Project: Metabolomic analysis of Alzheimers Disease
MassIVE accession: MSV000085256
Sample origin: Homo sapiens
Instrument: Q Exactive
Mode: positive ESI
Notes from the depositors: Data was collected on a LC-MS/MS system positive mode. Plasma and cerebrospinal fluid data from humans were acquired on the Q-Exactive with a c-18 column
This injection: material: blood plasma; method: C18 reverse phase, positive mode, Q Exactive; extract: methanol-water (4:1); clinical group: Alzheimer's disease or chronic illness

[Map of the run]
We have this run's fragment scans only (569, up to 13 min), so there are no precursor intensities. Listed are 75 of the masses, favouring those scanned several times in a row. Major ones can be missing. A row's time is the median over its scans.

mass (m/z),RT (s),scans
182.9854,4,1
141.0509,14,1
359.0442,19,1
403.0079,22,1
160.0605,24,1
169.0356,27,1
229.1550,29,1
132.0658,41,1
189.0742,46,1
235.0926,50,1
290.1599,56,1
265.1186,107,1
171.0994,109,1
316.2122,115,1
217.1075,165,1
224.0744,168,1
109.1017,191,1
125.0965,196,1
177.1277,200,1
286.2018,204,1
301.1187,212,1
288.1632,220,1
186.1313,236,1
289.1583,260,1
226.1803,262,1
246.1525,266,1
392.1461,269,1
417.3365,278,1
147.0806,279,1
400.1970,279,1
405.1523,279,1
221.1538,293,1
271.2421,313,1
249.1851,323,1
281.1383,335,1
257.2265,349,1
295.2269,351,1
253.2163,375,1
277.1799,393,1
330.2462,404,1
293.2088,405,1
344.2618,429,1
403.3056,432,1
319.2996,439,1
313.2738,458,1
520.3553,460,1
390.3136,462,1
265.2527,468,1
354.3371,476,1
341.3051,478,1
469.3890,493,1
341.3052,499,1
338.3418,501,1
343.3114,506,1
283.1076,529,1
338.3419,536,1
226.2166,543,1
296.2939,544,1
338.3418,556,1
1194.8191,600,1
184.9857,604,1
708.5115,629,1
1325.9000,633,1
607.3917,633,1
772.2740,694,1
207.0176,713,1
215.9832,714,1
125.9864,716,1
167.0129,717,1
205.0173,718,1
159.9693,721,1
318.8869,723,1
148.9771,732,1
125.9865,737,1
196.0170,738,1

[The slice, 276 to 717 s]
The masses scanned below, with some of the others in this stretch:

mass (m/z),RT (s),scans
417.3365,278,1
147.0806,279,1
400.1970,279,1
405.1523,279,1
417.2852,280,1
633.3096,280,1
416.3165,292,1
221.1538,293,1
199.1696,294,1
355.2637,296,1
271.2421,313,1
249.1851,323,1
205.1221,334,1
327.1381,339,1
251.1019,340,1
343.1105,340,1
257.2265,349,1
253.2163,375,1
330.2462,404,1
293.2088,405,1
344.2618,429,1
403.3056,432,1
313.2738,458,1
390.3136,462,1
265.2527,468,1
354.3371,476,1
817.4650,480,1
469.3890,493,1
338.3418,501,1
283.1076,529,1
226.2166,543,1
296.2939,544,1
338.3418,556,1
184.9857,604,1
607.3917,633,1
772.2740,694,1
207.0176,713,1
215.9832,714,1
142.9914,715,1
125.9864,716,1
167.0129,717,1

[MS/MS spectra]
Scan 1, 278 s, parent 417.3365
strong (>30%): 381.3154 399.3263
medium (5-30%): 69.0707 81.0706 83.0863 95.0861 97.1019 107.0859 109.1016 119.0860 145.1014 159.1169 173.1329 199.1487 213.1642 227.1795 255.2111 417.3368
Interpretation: C27H45O3+; most likely C27H48O5 as [M+H-2H2O]+. No structure assigned. Estimated probability 0.89.
Peak formulas, by exact mass: 69.0707 = C5H9+; 81.0706 = C6H9+; 83.0863 = C6H11+; 95.0861 = C7H11+; 97.1019 = C7H13+; 107.0859 = C8H11+; 109.1016 = C8H13+; 119.0860 = C9H11+; 145.1014 = C11H13+; 159.1169 = C12H15+; 173.1329 = C13H17+; 199.1487 = C15H19+; 213.1642 = C16H21+; 227.1795 = C17H23+; 255.2111 = C19H27+; 399.3263 = C27H43O2+ (H2O lost); 417.3368 = precursor
Structure candidates for C27H48O5 [M+H-2H2O]+, most likely first: CC(CO)CC(O)CC(C)C1CCC2C3C(O)CC4CC(O)CCC4(C)C3CC(O)C12C (6%); Latimerol, CC(CCCC(CO)CO)C1CCC2C3C(O)CC4CC(O)CCC4(C)C3CC(O)C12C (5%); 5beta-Bufol, CC(CCCC(C)(O)CO)C1CCC2C3C(O)CC4CC(O)CCC4(C)C3CC(O)C12C (4%); other (85%)

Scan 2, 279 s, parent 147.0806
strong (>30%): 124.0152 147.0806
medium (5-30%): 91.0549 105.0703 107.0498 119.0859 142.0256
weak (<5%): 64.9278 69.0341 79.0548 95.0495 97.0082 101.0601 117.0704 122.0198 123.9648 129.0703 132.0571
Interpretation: Composition C10H11O+; not identified further.

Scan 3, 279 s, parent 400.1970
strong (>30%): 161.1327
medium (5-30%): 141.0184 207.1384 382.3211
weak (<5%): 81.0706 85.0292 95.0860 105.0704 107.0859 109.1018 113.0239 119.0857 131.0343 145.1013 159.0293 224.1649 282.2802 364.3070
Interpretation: [M+NH4]+ of C19H26O8; a weak lead is CC(C)Cc1ccc(C(C)C(=O)OC2OC(C(=O)O)C(O)C(O)C2O)cc1 or something close to it. Estimated probability 0.68. Class: Organooxygen compounds.
Peak formulas, by exact mass: 85.0292 = C4H5O2+; 109.1018 = C8H13+; 141.0184 = C6H5O4+; 161.1327 = C12H17+; 207.1384 = C13H19O2+; 224.1649 = C13H22NO2+

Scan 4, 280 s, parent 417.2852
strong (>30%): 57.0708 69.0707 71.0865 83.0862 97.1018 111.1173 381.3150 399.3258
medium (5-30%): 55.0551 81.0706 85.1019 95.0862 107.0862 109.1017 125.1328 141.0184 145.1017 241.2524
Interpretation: Best ion formula, uncertain: C22H41O7+. Estimated probability 0.58.
Peak formulas, by exact mass: 55.0551 = C4H7+; 57.0708 = C4H9+; 69.0707 = C5H9+; 71.0865 = C5H11+; 81.0706 = C6H9+; 83.0862 = C6H11+; 85.1019 = C6H13+; 95.0862 = C7H11+; 97.1018 = C7H13+; 107.0862 = C8H11+; 109.1017 = C8H13+; 111.1173 = C8H15+; 125.1328 = C9H17+; 141.0184 = C6H5O4+; 145.1017 = C11H13+

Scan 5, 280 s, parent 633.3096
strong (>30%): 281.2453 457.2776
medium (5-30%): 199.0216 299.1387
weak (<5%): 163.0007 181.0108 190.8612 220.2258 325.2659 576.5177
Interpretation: C28H50NaO14+; most likely C28H50O14 as [M+Na]+. No structure assigned. Another ion of the same compound would help confirm this. Estimated probability 0.91.
Peak formulas, by exact mass: 199.0216 = C6H8NaO6+; 281.2453 = C16H34NaO2+; 457.2776 = C22H42NaO8+

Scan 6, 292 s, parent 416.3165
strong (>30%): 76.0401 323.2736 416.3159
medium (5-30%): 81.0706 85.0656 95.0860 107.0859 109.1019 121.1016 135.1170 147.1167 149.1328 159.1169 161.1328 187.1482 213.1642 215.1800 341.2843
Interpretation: Composition C26H42NO3+; not identified further. Estimated probability 1.00. Class: Steroids and steroid derivatives.
Peak formulas, by exact mass: 76.0401 = C2H6NO2+; 81.0706 = C6H9+; 85.0656 = C5H9O+; 95.0860 = C7H11+; 107.0859 = C8H11+; 109.1019 = C8H13+; 121.1016 = C9H13+; 135.1170 = C10H15+; 147.1167 = C11H15+; 149.1328 = C11H17+; 159.1169 = C12H15+; 161.1328 = C12H17+; 187.1482 = C14H19+; 213.1642 = C16H21+; 215.1800 = C16H23+; 323.2736 = C24H35+ (C2H7NO3 lost); 341.2843 = C24H37O+ (C2H5NO2 lost); 416.3159 = precursor

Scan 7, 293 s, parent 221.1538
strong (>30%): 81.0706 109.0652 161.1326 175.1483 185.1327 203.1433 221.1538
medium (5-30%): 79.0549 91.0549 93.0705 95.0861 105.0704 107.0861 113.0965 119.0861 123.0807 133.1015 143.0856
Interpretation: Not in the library, but it fragments like Valerenic acid (CC(=CC1CCC(C)C2CCC(C)=C12)C(=O)O) offset by -14.0157 = -CH2. Formula C14H20O2, [M+H]+. Likely change: one CH2 fewer (demethylated form or lower homolog). The link is tentative.
Peak formulas, by exact mass: 79.0549 = C6H7+; 81.0706 = C6H9+; 91.0549 = C7H7+; 93.0705 = C7H9+; 95.0861 = C7H11+; 105.0704 = C8H9+; 107.0861 = C8H11+; 109.0652 = C7H9O+; 119.0861 = C9H11+; 123.0807 = C8H11O+ (C6H10O lost); 133.1015 = C10H13+ (C4H8O2 lost); 143.0856 = C11H11+; 161.1326 = C12H17+ (C2H4O2 lost); 175.1483 = C13H19+ (CH2O2 lost); 185.1327 = C14H17+ (2 H2O lost); 203.1433 = C14H19O+ (H2O lost); 221.1538 = precursor

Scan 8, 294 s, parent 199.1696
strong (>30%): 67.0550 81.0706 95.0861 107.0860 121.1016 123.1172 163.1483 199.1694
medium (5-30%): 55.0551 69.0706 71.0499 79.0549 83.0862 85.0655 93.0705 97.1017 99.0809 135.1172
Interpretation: Composition C12H23O2+; not identified further. Estimated probability 1.00.
Peak formulas, by exact mass: 55.0551 = C4H7+; 67.0550 = C5H7+; 69.0706 = C5H9+; 71.0499 = C4H7O+; 79.0549 = C6H7+; 81.0706 = C6H9+; 83.0862 = C6H11+; 85.0655 = C5H9O+; 93.0705 = C7H9+; 95.0861 = C7H11+; 97.1017 = C7H13+; 99.0809 = C6H11O+; 107.0860 = C8H11+; 121.1016 = C9H13+; 123.1172 = C9H15+ (C3H8O2 lost); 135.1172 = C10H15+; 163.1483 = C12H19+ (2 H2O lost); 199.1694 = precursor

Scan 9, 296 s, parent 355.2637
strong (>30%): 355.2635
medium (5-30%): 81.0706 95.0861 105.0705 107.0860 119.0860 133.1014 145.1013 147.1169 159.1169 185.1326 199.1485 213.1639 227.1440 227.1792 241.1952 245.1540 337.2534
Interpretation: Composition C24H35O2+; not identified further. Estimated probability 1.00. Class: Steroids and steroid derivatives.
Peak formulas, by exact mass: 81.0706 = C6H9+; 95.0861 = C7H11+; 105.0705 = C8H9+; 107.0860 = C8H11+; 119.0860 = C9H11+; 133.1014 = C10H13+; 145.1013 = C11H13+; 147.1169 = C11H15+; 159.1169 = C12H15+; 185.1326 = C14H17+; 199.1485 = C15H19+; 213.1639 = C16H21+; 227.1440 = C16H19O+; 241.1952 = C18H25+; 245.1540 = C16H21O2+; 337.2534 = C24H33O+ (H2O lost); 355.2635 = precursor

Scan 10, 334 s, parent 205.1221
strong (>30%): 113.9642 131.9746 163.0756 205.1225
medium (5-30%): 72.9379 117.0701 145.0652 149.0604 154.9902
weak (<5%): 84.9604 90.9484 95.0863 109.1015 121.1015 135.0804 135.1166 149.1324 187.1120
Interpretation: Best ion formula, uncertain: C13H17O2+.

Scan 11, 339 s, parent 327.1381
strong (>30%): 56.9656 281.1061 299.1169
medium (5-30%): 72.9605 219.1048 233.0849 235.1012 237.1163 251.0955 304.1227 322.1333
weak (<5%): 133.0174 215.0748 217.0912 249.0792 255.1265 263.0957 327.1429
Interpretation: Likely calcium adduct ion: CaC17H23N2O2+. Estimated probability 0.66.

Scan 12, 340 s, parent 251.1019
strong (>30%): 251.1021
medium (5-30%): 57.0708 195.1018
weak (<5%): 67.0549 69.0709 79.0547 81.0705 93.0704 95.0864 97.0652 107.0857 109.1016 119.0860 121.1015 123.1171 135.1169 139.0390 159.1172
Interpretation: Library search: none. Formula: undetermined. By mass alone: 139.0390 C7H7O3+, 121.1015 C9H13+, 109.1016 C8H13+, 107.0857 C8H11+, 95.0864 C7H11+, 93.0704 C7H9+, 81.0705 C6H9+.

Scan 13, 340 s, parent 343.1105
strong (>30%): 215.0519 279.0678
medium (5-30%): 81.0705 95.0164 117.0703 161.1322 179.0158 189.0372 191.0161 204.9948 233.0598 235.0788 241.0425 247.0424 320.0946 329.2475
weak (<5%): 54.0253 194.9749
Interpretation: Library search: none. Formula: undetermined. By mass alone: 117.0703 C9H9+, 81.0705 C6H9+.

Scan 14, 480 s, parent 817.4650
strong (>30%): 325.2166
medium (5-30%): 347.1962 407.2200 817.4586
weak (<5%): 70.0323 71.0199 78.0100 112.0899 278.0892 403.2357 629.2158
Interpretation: C50H66NaO8+; most likely C50H66O8 as [M+Na]+. No structure assigned. Estimated probability 0.77.
Peak formulas, by exact mass: 325.2166 = C22H29O2+; 407.2200 = C24H32NaO4+; 817.4586 = precursor
Structure candidates for C50H66O8 [M+Na]+, most likely first: CC(C)(C)c1cc(C(C)(CC(=O)OCCOC(=O)CC(C)(c2ccc(O)c(C(C)(C)C)c2)c2ccc(O)c(C(C)(C)C)c2)c2ccc(O)c(C(C)(C)C)c2)ccc1O (51%); CC(C)(C)c1cc(O)ccc1C(C)(CC(=O)OCCOC(=O)CC(C)(c1ccc(O)cc1C(C)(C)C)c1ccc(O)cc1C(C)(C)C)c1ccc(O)cc1C(C)(C)C (8%); other (41%)

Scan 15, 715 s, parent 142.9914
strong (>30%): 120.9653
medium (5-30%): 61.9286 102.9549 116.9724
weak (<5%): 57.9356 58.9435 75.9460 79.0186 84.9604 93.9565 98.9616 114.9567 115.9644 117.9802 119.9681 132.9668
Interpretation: Reads as inorganic or metal-containing ion. Estimated probability 0.80.

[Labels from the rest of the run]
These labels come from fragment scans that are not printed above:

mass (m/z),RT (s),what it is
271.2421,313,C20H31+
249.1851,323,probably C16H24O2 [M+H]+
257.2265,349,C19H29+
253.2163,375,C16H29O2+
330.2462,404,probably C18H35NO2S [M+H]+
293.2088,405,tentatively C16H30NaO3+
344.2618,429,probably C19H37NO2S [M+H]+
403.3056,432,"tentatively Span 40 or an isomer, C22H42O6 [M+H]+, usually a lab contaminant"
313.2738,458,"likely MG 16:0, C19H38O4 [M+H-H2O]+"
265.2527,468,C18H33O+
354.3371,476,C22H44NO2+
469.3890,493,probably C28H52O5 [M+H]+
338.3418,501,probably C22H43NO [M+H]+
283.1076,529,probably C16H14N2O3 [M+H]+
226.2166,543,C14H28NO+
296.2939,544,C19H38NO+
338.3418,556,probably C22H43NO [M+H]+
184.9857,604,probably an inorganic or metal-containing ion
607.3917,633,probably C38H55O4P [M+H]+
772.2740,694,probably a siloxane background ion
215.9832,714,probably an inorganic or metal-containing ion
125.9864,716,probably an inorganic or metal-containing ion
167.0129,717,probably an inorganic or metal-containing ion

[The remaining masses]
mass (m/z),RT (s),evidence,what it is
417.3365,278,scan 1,probably C27H48O5 [M+H-2H2O]+
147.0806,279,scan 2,probably C10H11O+
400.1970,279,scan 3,"tentatively CC(C)Cc1ccc(C(C)C(=O)OC2OC(C(=O)O)C(O)C(O)C2O)cc1 or an isomer, C19H26O8 [M+NH4]+"
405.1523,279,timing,probably [M+Na]+ of the molecule that gives 400.1970 (C19H26O8)
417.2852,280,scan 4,tentatively C22H41O7+
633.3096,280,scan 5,probably C28H50O14 [M+Na]+
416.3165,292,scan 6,C26H42NO3+
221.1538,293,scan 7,probably C14H20O2 [M+H]+
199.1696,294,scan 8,C12H23O2+
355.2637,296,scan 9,C24H35O2+
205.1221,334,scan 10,tentatively C13H17O2+
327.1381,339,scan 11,probably a calcium adduct ion
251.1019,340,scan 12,not assigned
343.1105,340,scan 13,not assigned
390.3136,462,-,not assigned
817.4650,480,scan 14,probably C50H66O8 [M+Na]+
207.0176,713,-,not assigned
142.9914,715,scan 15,probably an inorganic or metal-containing ion

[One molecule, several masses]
- At 279 s, 2 masses probably come from one molecule, tentatively CC(C)Cc1ccc(C(C)C(=O)OC2OC(C(=O)O)C(O)C(O)C2O)cc1 or an isomer (C19H26O8): 400.1970 [M+NH4]+ and 405.1523 [M+Na]+.